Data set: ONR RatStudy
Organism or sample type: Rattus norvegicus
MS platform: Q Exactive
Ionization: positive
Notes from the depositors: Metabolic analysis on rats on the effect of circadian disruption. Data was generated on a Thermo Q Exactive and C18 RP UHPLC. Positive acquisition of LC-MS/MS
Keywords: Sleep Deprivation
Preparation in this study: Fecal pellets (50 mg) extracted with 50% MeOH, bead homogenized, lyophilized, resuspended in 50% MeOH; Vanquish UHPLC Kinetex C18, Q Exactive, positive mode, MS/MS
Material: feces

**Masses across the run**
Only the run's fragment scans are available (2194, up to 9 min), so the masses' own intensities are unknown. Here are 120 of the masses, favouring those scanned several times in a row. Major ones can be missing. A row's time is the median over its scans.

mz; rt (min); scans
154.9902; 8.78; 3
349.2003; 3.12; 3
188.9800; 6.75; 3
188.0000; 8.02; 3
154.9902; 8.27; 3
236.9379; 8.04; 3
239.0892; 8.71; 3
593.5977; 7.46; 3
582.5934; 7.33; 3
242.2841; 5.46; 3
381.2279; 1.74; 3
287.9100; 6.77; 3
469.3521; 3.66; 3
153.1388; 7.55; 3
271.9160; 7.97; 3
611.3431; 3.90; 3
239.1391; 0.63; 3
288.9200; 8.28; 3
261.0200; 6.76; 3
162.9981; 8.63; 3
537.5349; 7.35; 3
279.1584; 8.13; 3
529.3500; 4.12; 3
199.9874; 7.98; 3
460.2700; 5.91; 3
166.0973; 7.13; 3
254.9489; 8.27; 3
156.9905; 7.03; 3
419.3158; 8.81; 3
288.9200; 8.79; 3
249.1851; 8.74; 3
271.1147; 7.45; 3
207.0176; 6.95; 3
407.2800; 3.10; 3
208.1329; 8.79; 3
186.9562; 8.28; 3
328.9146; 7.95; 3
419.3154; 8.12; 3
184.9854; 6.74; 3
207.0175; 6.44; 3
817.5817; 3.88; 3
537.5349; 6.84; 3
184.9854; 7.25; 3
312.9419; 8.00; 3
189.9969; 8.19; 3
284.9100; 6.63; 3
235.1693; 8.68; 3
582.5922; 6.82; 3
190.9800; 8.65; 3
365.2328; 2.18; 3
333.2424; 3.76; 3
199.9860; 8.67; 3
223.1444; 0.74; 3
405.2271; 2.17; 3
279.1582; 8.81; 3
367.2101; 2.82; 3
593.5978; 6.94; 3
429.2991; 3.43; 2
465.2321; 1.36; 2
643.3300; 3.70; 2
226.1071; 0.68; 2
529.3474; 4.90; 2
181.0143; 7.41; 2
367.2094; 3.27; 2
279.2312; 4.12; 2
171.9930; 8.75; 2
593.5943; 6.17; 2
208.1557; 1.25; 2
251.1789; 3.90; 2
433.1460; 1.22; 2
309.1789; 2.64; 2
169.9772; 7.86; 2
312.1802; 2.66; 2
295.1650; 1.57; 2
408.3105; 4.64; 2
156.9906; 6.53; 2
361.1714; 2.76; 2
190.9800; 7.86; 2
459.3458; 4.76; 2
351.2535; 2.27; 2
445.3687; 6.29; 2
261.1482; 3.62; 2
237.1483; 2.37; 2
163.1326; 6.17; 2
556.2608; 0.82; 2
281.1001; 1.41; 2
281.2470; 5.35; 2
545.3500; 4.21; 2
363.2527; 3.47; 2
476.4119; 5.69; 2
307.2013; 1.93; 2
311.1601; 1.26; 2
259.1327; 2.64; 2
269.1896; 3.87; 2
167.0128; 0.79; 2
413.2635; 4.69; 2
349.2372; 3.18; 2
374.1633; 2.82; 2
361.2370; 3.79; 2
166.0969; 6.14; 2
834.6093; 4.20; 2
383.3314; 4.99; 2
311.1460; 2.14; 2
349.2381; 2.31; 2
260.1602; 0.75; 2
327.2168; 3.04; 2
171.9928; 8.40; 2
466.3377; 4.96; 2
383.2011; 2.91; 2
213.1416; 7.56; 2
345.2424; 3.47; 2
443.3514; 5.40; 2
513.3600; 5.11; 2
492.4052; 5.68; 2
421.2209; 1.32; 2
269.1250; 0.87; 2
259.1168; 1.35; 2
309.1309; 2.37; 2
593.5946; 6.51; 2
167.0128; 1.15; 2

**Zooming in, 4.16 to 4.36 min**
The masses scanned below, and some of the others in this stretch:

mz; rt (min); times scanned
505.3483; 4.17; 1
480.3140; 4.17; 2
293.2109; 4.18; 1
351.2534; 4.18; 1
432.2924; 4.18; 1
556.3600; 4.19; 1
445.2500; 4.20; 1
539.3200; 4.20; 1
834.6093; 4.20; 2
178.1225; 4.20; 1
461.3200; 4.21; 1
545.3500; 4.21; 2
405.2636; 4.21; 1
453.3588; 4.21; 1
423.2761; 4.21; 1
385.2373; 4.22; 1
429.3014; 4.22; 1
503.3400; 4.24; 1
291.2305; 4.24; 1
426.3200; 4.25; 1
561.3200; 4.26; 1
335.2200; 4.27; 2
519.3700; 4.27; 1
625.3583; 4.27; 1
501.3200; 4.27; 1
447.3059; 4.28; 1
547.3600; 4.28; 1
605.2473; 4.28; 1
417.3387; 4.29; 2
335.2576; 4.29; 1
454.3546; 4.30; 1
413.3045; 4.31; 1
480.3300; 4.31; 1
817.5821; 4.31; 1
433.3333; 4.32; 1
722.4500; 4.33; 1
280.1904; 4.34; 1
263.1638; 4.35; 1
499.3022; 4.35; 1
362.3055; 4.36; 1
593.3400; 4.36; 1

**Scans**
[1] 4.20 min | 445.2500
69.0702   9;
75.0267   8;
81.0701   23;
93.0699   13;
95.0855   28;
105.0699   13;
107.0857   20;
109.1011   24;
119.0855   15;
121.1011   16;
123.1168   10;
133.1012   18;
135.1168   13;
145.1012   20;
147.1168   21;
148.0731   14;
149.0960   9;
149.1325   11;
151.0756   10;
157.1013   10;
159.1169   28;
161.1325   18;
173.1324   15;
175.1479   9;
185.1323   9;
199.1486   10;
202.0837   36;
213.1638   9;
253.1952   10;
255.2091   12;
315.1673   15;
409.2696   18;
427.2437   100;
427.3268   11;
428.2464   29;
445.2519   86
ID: Low-mass fragments fit 173.1324 C13H17+, 161.1325 C12H17+, 159.1169 C12H15+, 157.1013 C12H13+, 149.1325 C11H17+, 147.1168 C11H15+, 145.1012 C11H13+, 135.1168 C10H15+, 133.1012 C10H13+, 123.1168 C9H15+, 119.0855 C9H11+, 109.1011 C8H13+, 107.0857 C8H11+, 105.0699 C8H9+, 95.0855 C7H11+, 93.0699 C7H9+, 81.0701 C6H9+, 69.0702 C5H9+.

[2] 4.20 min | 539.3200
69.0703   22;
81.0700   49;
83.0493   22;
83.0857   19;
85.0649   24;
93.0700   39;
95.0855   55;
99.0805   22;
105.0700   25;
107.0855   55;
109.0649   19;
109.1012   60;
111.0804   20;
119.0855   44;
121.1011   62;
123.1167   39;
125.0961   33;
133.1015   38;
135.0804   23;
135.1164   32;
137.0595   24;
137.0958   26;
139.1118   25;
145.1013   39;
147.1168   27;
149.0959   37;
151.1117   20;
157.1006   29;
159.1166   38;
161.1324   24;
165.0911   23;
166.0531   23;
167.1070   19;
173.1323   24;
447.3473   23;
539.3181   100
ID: Best ion formula, uncertain: C29H47O9+. (p = 0.55).
Fragment ions: m/z 539.3181 precursor; m/z 173.1323 C13H17+; m/z 167.1070 C10H15O2+; m/z 165.0911 C10H13O2+; m/z 161.1324 C12H17+; m/z 159.1166 C12H15+; m/z 157.1006 C12H13+; m/z 151.1117 C10H15O+; m/z 149.0959 C10H13O+; m/z 147.1168 C11H15+; m/z 145.1013 C11H13+; m/z 139.1118 C9H15O+; m/z 137.0958 C9H13O+; m/z 137.0595 C8H9O2+; m/z 135.1164 C10H15+; m/z 135.0804 C9H11O+; m/z 133.1015 C10H13+; m/z 125.0961 C8H13O+; m/z 123.1167 C9H15+; m/z 119.0855 C9H11+; m/z 111.0804 C7H11O+; m/z 109.1012 C8H13+; m/z 109.0649 C7H9O+; m/z 107.0855 C8H11+; m/z 105.0700 C8H9+; m/z 99.0805 C6H11O+; m/z 95.0855 C7H11+; m/z 93.0700 C7H9+; m/z 85.0649 C5H9O+; m/z 83.0857 C6H11+; m/z 83.0493 C5H7O+; m/z 81.0700 C6H9+; m/z 69.0703 C5H9+

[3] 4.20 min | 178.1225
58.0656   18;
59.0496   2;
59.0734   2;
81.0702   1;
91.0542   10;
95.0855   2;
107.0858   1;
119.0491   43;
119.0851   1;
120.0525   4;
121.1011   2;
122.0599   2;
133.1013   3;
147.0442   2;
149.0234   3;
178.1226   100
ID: Composition C11H16NO+; not identified further. (p = 1.00).
Candidates for C11H16NO [M]+, with the chance of each: 31% (3-formylphenyl)methyl-trimethylazanium, C[N+](C)(C)Cc1cccc(C=O)c1; 27% (2-formylphenyl)methyl-trimethylazanium, C[N+](C)(C)Cc1ccccc1C=O; 16% trimethyl(phenacyl)azanium, C[N+](C)(C)CC(=O)c1ccccc1; 4% (4-formylphenyl)methyl-trimethylazanium, C[N+](C)(C)Cc1ccc(C=O)cc1; 22% something else
Fragment ions: m/z 178.1226 precursor; m/z 133.1013 C10H13+ loss of CH3NO; m/z 122.0599 C7H8NO+ loss of C4H8; m/z 119.0491 C8H7O+ loss of C3H9N; m/z 91.0542 C7H7+ loss of C4H9NO; m/z 59.0496 C3H7O+ loss of C8H9N; m/z 58.0656 C3H8N+ loss of C8H8O

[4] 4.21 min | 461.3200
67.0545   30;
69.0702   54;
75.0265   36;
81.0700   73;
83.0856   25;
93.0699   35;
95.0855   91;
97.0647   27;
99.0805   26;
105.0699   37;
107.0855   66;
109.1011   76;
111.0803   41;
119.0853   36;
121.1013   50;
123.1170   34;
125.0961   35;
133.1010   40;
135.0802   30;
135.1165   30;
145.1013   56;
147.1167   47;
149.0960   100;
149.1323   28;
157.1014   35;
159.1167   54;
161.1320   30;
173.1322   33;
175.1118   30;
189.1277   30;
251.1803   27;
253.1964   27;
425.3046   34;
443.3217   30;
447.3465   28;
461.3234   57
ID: Low-mass fragments fit 173.1322 C13H17+, 161.1320 C12H17+, 159.1167 C12H15+, 157.1014 C12H13+, 149.1323 C11H17+, 147.1167 C11H15+, 145.1013 C11H13+, 135.1165 C10H15+, 133.1010 C10H13+, 123.1170 C9H15+, 119.0853 C9H11+, 109.1011 C8H13+, 107.0855 C8H11+, 105.0699 C8H9+, 95.0855 C7H11+, 93.0699 C7H9+, 83.0856 C6H11+, 81.0700 C6H9+, 69.0702 C5H9+, 67.0545 C5H7+.

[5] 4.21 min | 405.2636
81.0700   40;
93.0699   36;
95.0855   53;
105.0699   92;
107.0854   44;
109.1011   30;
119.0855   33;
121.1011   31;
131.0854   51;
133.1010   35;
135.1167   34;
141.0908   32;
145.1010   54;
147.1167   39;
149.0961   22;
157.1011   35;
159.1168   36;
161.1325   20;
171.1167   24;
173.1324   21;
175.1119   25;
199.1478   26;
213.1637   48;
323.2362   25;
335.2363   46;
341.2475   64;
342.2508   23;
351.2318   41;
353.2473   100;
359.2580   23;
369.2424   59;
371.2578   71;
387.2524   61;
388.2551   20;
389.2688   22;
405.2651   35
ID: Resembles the [M+H]+ spectrum of a known compound (COC(=O)CCC(C)C1CCC2C3C(=O)C(O)C4CC(O)CCC4(C)C3CCC12C, m/z 421.2949); the precursor differs by -CH4. So [M+H]+ of C24H36O5. The link is tentative.
Fragment ions: m/z 405.2651 precursor; m/z 387.2524 C24H35O4+ loss of H2O; m/z 369.2424 C24H33O3+ loss of 2 H2O; m/z 351.2318 C24H31O2+ loss of 3 H2O; m/z 341.2475 C23H33O2+ loss of CH2O2 + H2O; m/z 213.1637 C16H21+ loss of C8H16O5; m/z 199.1478 C15H19+; m/z 175.1119 C12H15O+; m/z 173.1324 C13H17+; m/z 171.1167 C13H15+; m/z 161.1325 C12H17+; m/z 159.1168 C12H15+; m/z 157.1011 C12H13+; m/z 147.1167 C11H15+; m/z 145.1010 C11H13+; m/z 135.1167 C10H15+; m/z 133.1010 C10H13+; m/z 131.0854 C10H11+; m/z 119.0855 C9H11+; m/z 109.1011 C8H13+; m/z 107.0854 C8H11+; m/z 105.0699 C8H9+; m/z 95.0855 C7H11+; m/z 93.0699 C7H9+; m/z 81.0700 C6H9+

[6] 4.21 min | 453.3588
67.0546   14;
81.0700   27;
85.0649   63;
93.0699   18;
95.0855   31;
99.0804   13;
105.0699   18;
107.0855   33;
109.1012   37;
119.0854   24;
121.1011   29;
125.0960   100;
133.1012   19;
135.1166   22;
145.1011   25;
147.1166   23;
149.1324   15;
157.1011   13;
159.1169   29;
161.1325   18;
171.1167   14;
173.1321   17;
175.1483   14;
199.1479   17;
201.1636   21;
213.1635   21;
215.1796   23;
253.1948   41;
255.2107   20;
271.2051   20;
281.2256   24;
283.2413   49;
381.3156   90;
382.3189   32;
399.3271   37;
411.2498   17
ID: Tentatively 5beta-Bufol, CC(CCCC(C)(O)CO)C1CCC2C3C(O)CC4CC(O)CCC4(C)C3CC(O)C12C or a related isomer (C27H48O5, [M+H]+). (p = 0.56). Likely class: Steroids and steroid derivatives.
Fragment ions: m/z 399.3271 C27H43O2+ loss of 3 H2O; m/z 381.3156 C27H41O+; m/z 215.1796 C16H23+; m/z 213.1635 C16H21+; m/z 201.1636 C15H21+; m/z 199.1479 C15H19+; m/z 175.1483 C13H19+; m/z 173.1321 C13H17+; m/z 171.1167 C13H15+; m/z 161.1325 C12H17+; m/z 159.1169 C12H15+; m/z 157.1011 C12H13+; m/z 149.1324 C11H17+; m/z 147.1166 C11H15+; m/z 145.1011 C11H13+; m/z 135.1166 C10H15+; m/z 133.1012 C10H13+; m/z 125.0960 C8H13O+; m/z 119.0854 C9H11+; m/z 109.1012 C8H13+; m/z 107.0855 C8H11+; m/z 105.0699 C8H9+; m/z 99.0804 C6H11O+; m/z 95.0855 C7H11+; m/z 93.0699 C7H9+; m/z 85.0649 C5H9O+; m/z 81.0700 C6H9+; m/z 67.0546 C5H7+

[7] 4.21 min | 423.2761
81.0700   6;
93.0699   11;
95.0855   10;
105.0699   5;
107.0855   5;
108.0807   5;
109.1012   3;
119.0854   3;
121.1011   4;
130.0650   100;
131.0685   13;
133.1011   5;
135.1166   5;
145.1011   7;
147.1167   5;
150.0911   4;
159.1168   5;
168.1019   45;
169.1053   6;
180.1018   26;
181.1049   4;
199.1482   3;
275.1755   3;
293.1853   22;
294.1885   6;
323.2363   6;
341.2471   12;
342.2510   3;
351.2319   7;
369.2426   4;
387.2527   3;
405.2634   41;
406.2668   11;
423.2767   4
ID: Best ion formula, uncertain: C24H39O6+. This scan alone may not settle the call. Some main peaks are unassigned, so the spectrum may be mixed.

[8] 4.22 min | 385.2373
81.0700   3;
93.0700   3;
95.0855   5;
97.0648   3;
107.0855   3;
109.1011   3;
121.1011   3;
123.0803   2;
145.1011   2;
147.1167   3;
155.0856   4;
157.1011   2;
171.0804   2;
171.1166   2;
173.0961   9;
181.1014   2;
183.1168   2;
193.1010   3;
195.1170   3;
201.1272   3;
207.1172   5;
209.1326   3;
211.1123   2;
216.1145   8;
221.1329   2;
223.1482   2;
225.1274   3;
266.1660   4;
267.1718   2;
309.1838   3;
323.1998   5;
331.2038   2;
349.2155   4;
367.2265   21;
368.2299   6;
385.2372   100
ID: Composition C24H33O4+; not identified further. (p = 0.97).
Fragment ions: m/z 385.2372 precursor; m/z 367.2265 C24H31O3+ loss of H2O; m/z 349.2155 C24H29O2+ loss of 2 H2O; m/z 331.2038 C24H27O+ loss of 3 H2O; m/z 323.1998 C22H27O2+ loss of C2H6O2; m/z 309.1838 C21H25O2+ loss of C3H8O2; m/z 266.1660 C19H22O+•; m/z 225.1274 C16H17O+ loss of C8H16O3; m/z 223.1482 C17H19+ loss of C7H14O4; m/z 221.1329 C17H17+ loss of C7H16O4; m/z 216.1145 C14H16O2+•; m/z 211.1123 C15H15O+ loss of C9H18O3; m/z 209.1326 C16H17+ loss of C8H16O4; m/z 207.1172 C16H15+ loss of C8H18O4; m/z 201.1272 C14H17O+ loss of C10H16O3; m/z 195.1170 C15H15+ loss of C9H18O4; m/z 193.1010 C15H13+ loss of C9H20O4; m/z 183.1168 C14H15+; m/z 181.1014 C14H13+; m/z 173.0961 C12H13O+; m/z 171.1166 C13H15+; m/z 171.0804 C12H11O+; m/z 157.1011 C12H13+; m/z 155.0856 C12H11+; m/z 147.1167 C11H15+; m/z 145.1011 C11H13+; m/z 123.0803 C8H11O+; m/z 109.1011 C8H13+; m/z 107.0855 C8H11+; m/z 97.0648 C6H9O+; m/z 95.0855 C7H11+; m/z 93.0700 C7H9+; m/z 81.0700 C6H9+

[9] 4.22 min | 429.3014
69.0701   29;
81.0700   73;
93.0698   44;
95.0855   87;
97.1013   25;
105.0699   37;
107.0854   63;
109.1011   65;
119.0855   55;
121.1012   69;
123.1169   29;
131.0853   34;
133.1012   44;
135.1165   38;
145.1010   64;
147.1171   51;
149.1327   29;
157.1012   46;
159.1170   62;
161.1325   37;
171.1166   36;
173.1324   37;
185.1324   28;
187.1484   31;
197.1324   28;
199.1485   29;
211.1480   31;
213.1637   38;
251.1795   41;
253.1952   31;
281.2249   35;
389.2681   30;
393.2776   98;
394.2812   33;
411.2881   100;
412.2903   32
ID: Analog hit: 9-acetyl-17-hydroxy-10,14-dimethyl-20-oxahexacyclo[11.9.0.0<2,10>.0<4,9>.0<14, 19>.0<19,21>]docosane | CC(=O)C12CCCCC1CC1C3CC4OC45CC(O)CCC5(C)C3CCC12C | [M+H]+ | delta +42.0106 | +C2H2O. That gives C27H40O4 ([M+H]+). The formula is firmer than the structure.
Fragment ions: m/z 411.2881 C27H39O3+ loss of H2O; m/z 393.2776 C27H37O2+ loss of 2 H2O; m/z 213.1637 C16H21+; m/z 211.1480 C16H19+; m/z 199.1485 C15H19+; m/z 197.1324 C15H17+; m/z 187.1484 C14H19+; m/z 185.1324 C14H17+; m/z 173.1324 C13H17+; m/z 171.1166 C13H15+; m/z 161.1325 C12H17+; m/z 159.1170 C12H15+; m/z 157.1012 C12H13+; m/z 149.1327 C11H17+; m/z 147.1171 C11H15+; m/z 145.1010 C11H13+; m/z 135.1165 C10H15+; m/z 133.1012 C10H13+; m/z 131.0853 C10H11+; m/z 119.0855 C9H11+; m/z 109.1011 C8H13+; m/z 107.0854 C8H11+; m/z 105.0699 C8H9+; m/z 95.0855 C7H11+; m/z 93.0698 C7H9+; m/z 81.0700 C6H9+

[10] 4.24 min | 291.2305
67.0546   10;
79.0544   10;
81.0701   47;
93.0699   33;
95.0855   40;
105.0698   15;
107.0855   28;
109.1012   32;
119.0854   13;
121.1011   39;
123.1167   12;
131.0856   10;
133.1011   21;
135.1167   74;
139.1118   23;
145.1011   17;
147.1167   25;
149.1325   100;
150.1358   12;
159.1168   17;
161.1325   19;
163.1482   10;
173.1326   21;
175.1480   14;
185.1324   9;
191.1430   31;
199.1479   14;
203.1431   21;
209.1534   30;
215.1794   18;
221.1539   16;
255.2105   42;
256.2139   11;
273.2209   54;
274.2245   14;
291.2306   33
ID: Composition C19H31O2+; not identified further. (p = 1.00).
Fragment ions: m/z 291.2306 precursor; m/z 273.2209 C19H29O+ loss of H2O; m/z 255.2105 C19H27+ loss of 2 H2O; m/z 221.1539 C14H21O2+ loss of C5H10; m/z 215.1794 C16H23+ loss of C3H8O2; m/z 209.1534 C13H21O2+ loss of C6H10; m/z 203.1431 C14H19O+ loss of C5H12O; m/z 191.1430 C13H19O+ loss of C6H12O; m/z 175.1480 C13H19+ loss of C6H12O2; m/z 173.1326 C13H17+ loss of C6H14O2; m/z 163.1482 C12H19+ loss of C7H12O2; m/z 161.1325 C12H17+ loss of C7H14O2; m/z 159.1168 C12H15+ loss of C7H16O2; m/z 149.1325 C11H17+ loss of C8H14O2; m/z 147.1167 C11H15+ loss of C8H16O2; m/z 145.1011 C11H13+ loss of C8H18O2; m/z 139.1118 C9H15O+ loss of C10H16O; m/z 135.1167 C10H15+ loss of C9H16O2; m/z 133.1011 C10H13+ loss of C9H18O2; m/z 131.0856 C10H11+ loss of C9H20O2; m/z 123.1167 C9H15+ loss of C10H16O2; m/z 119.0854 C9H11+ loss of C10H20O2; m/z 109.1012 C8H13+ loss of C11H18O2; m/z 107.0855 C8H11+ loss of C11H20O2; m/z 105.0698 C8H9+ loss of C11H22O2; m/z 95.0855 C7H11+ loss of C12H20O2; m/z 93.0699 C7H9+ loss of C12H22O2; m/z 81.0701 C6H9+; m/z 79.0544 C6H7+; m/z 67.0546 C5H7+

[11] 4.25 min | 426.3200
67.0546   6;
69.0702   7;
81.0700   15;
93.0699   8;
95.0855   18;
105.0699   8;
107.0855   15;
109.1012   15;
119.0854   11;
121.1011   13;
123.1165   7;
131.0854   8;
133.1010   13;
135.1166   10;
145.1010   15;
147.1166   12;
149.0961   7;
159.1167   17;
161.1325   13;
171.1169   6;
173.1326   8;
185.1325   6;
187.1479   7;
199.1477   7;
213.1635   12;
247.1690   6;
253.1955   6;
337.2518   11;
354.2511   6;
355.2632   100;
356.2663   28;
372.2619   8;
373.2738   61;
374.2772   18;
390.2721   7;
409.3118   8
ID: Level 3: C24H40O5 | [M+NH4]+ | cholic acid or isomer | C1C(O)CCC2(C)C1CC(O)C1C2CC(O)C2(C)C(C(C)CCC(=O)O)CCC12.
Fragment ions: m/z 373.2738 C24H37O3+ loss of 2 H2O + NH3; m/z 355.2632 C24H35O2+; m/z 337.2518 C24H33O+; m/z 213.1635 C16H21+; m/z 199.1477 C15H19+; m/z 187.1479 C14H19+; m/z 185.1325 C14H17+; m/z 173.1326 C13H17+; m/z 171.1169 C13H15+; m/z 161.1325 C12H17+; m/z 159.1167 C12H15+; m/z 147.1166 C11H15+; m/z 145.1010 C11H13+; m/z 135.1166 C10H15+; m/z 133.1010 C10H13+; m/z 131.0854 C10H11+; m/z 119.0854 C9H11+; m/z 109.1012 C8H13+; m/z 107.0855 C8H11+; m/z 105.0699 C8H9+; m/z 95.0855 C7H11+; m/z 93.0699 C7H9+; m/z 81.0700 C6H9+; m/z 69.0702 C5H9+; m/z 67.0546 C5H7+

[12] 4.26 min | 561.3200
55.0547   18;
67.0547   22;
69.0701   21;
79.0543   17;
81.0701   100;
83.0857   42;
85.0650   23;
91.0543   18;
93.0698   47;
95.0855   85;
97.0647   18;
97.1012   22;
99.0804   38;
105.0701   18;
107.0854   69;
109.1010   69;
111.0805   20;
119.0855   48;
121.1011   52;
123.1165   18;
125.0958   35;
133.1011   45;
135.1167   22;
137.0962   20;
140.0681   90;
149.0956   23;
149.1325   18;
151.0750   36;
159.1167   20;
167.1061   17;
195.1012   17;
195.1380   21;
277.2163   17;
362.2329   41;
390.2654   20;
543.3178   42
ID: Low-mass fragments fit 159.1167 C12H15+, 149.1325 C11H17+, 135.1167 C10H15+, 133.1011 C10H13+, 123.1165 C9H15+, 119.0855 C9H11+, 109.1010 C8H13+, 107.0854 C8H11+, 105.0701 C8H9+, 97.1012 C7H13+, 95.0855 C7H11+, 93.0698 C7H9+, 91.0543 C7H7+, 83.0857 C6H11+, 81.0701 C6H9+, 79.0543 C6H7+, 69.0701 C5H9+, 67.0547 C5H7+, 55.0547 C4H7+.

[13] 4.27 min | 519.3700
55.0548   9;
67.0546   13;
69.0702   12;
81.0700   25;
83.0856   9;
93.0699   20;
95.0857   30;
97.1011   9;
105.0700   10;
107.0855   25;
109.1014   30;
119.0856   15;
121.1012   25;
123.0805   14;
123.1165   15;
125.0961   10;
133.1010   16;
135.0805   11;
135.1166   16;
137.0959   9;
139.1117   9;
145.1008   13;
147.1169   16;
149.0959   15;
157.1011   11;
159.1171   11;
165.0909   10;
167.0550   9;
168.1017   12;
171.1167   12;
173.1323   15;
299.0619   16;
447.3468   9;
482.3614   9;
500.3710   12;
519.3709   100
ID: Low-mass fragments fit 173.1323 C13H17+, 171.1167 C13H15+, 159.1171 C12H15+, 157.1011 C12H13+, 147.1169 C11H15+, 145.1008 C11H13+, 135.1166 C10H15+, 133.1010 C10H13+, 123.1165 C9H15+, 119.0856 C9H11+, 109.1014 C8H13+, 107.0855 C8H11+, 105.0700 C8H9+, 97.1011 C7H13+, 95.0857 C7H11+, 93.0699 C7H9+, 83.0856 C6H11+, 81.0700 C6H9+, 69.0702 C5H9+, 67.0546 C5H7+, 55.0548 C4H7+.

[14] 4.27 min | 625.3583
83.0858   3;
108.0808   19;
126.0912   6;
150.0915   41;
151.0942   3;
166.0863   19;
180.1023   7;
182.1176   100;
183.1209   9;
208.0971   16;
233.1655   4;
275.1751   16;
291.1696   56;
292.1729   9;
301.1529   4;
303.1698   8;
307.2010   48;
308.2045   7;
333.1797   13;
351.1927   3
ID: Best ion formula, uncertain: C34H49N4O7+. (p = 0.69).
Fragment ions: m/z 333.1797 C18H25N2O4+; m/z 307.2010 C17H27N2O3+; m/z 303.1698 C17H23N2O3+; m/z 301.1529 C17H21N2O3+; m/z 291.1696 C16H23N2O3+; m/z 275.1751 C16H23N2O2+; m/z 208.0971 C11H14NO3+; m/z 182.1176 C10H16NO2+; m/z 180.1023 C10H14NO2+; m/z 166.0863 C9H12NO2+; m/z 150.0915 C9H12NO+; m/z 126.0912 C7H12NO+; m/z 108.0808 C7H10N+

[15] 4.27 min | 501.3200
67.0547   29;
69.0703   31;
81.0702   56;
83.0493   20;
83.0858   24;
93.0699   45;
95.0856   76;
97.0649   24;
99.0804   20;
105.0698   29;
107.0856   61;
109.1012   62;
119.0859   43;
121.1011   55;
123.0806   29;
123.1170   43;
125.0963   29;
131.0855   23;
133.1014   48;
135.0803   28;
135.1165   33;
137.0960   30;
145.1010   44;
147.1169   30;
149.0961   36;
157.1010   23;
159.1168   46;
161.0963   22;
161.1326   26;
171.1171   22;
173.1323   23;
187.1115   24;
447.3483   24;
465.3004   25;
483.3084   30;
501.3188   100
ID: Composition C30H45O6+; not identified further. (p = 0.99).
Fragment ions: m/z 501.3188 precursor; m/z 483.3084 C30H43O5+ loss of H2O; m/z 465.3004 C30H41O4+ loss of 2 H2O; m/z 187.1115 C13H15O+; m/z 173.1323 C13H17+; m/z 171.1171 C13H15+; m/z 161.1326 C12H17+; m/z 161.0963 C11H13O+; m/z 159.1168 C12H15+; m/z 157.1010 C12H13+; m/z 149.0961 C10H13O+; m/z 147.1169 C11H15+; m/z 145.1010 C11H13+; m/z 137.0960 C9H13O+; m/z 135.1165 C10H15+; m/z 135.0803 C9H11O+; m/z 133.1014 C10H13+; m/z 131.0855 C10H11+; m/z 125.0963 C8H13O+; m/z 123.1170 C9H15+; m/z 123.0806 C8H11O+; m/z 119.0859 C9H11+; m/z 109.1012 C8H13+; m/z 107.0856 C8H11+; m/z 105.0698 C8H9+; m/z 99.0804 C6H11O+; m/z 97.0649 C6H9O+; m/z 95.0856 C7H11+; m/z 93.0699 C7H9+; m/z 83.0858 C6H11+; m/z 83.0493 C5H7O+; m/z 81.0702 C6H9+; m/z 69.0703 C5H9+; m/z 67.0547 C5H7+

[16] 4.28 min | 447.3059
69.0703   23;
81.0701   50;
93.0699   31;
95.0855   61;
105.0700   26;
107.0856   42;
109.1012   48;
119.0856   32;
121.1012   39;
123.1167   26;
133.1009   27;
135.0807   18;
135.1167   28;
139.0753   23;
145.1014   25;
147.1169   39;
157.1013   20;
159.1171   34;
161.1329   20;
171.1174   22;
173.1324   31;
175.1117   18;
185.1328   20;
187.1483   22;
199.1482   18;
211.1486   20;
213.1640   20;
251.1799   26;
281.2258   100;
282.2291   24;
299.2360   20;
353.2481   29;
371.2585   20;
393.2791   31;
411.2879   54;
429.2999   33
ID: Low-mass fragments fit 173.1324 C13H17+, 171.1174 C13H15+, 161.1329 C12H17+, 159.1171 C12H15+, 157.1013 C12H13+, 147.1169 C11H15+, 145.1014 C11H13+, 135.1167 C10H15+, 133.1009 C10H13+, 123.1167 C9H15+, 119.0856 C9H11+, 109.1012 C8H13+, 107.0856 C8H11+, 105.0700 C8H9+, 95.0855 C7H11+, 93.0699 C7H9+, 81.0701 C6H9+, 69.0703 C5H9+.

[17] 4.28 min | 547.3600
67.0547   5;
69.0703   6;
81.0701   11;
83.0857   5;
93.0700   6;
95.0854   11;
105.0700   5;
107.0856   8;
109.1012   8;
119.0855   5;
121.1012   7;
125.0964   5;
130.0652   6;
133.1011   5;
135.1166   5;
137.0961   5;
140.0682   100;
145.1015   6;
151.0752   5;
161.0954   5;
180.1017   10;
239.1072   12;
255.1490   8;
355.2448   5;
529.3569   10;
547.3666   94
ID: Low-mass fragments fit 145.1015 C11H13+, 133.1011 C10H13+, 130.0652 C9H8N+, 119.0855 C9H11+, 109.1012 C8H13+, 107.0856 C8H11+, 105.0700 C8H9+, 95.0854 C7H11+, 93.0700 C7H9+, 81.0701 C6H9+, 69.0703 C5H9+.

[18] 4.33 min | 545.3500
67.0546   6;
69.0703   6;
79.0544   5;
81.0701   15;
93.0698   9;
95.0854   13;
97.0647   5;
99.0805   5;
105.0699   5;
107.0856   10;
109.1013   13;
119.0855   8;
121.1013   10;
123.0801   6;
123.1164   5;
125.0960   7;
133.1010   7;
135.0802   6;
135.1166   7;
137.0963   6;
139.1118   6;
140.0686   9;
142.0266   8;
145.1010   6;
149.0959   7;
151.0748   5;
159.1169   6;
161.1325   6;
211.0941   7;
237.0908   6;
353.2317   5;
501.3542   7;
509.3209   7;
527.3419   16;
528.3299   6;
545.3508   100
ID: Best ion formula, uncertain: C32H49O7+. This scan alone may not settle the call. (p = 0.68).
Fragment ions: m/z 545.3508 precursor; m/z 501.3542 C31H49O5+ loss of CO2; m/z 353.2317 C20H33O5+ loss of C12H16O2; m/z 237.0908 C16H13O2+; m/z 161.1325 C12H17+; m/z 159.1169 C12H15+; m/z 151.0748 C9H11O2+; m/z 149.0959 C10H13O+; m/z 145.1010 C11H13+; m/z 142.0266 C6H6O4+•; m/z 139.1118 C9H15O+; m/z 137.0963 C9H13O+; m/z 135.1166 C10H15+; m/z 135.0802 C9H11O+; m/z 133.1010 C10H13+; m/z 125.0960 C8H13O+; m/z 123.1164 C9H15+; m/z 123.0801 C8H11O+; m/z 119.0855 C9H11+; m/z 109.1013 C8H13+; m/z 107.0856 C8H11+; m/z 105.0699 C8H9+; m/z 99.0805 C6H11O+; m/z 97.0647 C6H9O+; m/z 95.0854 C7H11+; m/z 93.0698 C7H9+; m/z 81.0701 C6H9+; m/z 79.0544 C6H7+; m/z 69.0703 C5H9+; m/z 67.0546 C5H7+

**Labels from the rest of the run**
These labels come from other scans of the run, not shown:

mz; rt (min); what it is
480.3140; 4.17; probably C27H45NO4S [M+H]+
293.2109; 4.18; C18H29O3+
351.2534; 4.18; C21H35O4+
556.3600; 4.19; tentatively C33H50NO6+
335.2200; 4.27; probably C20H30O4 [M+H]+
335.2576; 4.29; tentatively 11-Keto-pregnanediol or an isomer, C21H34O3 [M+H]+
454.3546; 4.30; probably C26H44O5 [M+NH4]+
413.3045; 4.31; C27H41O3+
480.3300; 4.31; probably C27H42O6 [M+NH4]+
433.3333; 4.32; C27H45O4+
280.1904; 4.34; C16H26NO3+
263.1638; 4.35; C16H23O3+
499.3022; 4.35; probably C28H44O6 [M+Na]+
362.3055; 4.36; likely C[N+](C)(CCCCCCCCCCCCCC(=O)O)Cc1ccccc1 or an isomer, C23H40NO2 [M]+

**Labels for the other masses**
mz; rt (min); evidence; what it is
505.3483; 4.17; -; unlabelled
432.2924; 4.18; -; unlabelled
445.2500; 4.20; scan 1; unlabelled
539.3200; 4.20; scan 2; tentatively C29H47O9+
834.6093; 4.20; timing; probably [2M+NH4]+ of the molecule that gives 426.3200 (tentatively cholic acid or an isomer)
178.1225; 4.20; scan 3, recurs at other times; C11H16NO+ (perhaps background, or a peak's tail)
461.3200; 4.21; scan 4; unlabelled
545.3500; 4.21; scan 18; tentatively C32H49O7+
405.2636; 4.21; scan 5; probably C24H36O5 [M+H]+
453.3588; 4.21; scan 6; tentatively 5beta-Bufol or an isomer, C27H48O5 [M+H]+
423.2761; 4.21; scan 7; tentatively C24H39O6+ (the spectrum may be mixed)
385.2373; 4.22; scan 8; C24H33O4+
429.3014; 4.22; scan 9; probably C27H40O4 [M+H]+
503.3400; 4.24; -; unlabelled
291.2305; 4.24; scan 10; C19H31O2+
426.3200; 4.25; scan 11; tentatively cholic acid or an isomer, C24H40O5 [M+NH4]+
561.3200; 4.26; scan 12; unlabelled
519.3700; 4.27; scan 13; unlabelled
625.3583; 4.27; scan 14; tentatively C34H49N4O7+
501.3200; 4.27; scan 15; C30H45O6+
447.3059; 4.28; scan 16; unlabelled
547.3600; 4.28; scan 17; unlabelled
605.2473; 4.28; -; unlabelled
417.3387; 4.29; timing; probably [M+H-2H2O]+ of the molecule that gives 453.3588 (tentatively 5beta-Bufol or an isomer)
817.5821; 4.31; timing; probably [2M+H]+ of the molecule that gives 426.3200 (tentatively cholic acid or an isomer)
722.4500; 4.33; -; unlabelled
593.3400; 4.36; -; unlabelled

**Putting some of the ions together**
- At 4.21 min, 2 masses probably come from one molecule, tentatively 5beta-Bufol or an isomer (C27H48O5): 453.3588 [M+H]+ and 417.3387 [M+H-2H2O]+.
- At 4.25 min, 3 masses probably come from one molecule, tentatively cholic acid or an isomer (C24H40O5): 426.3200 [M+NH4]+, 817.5821 [2M+H]+ and 834.6093 [2M+NH4]+.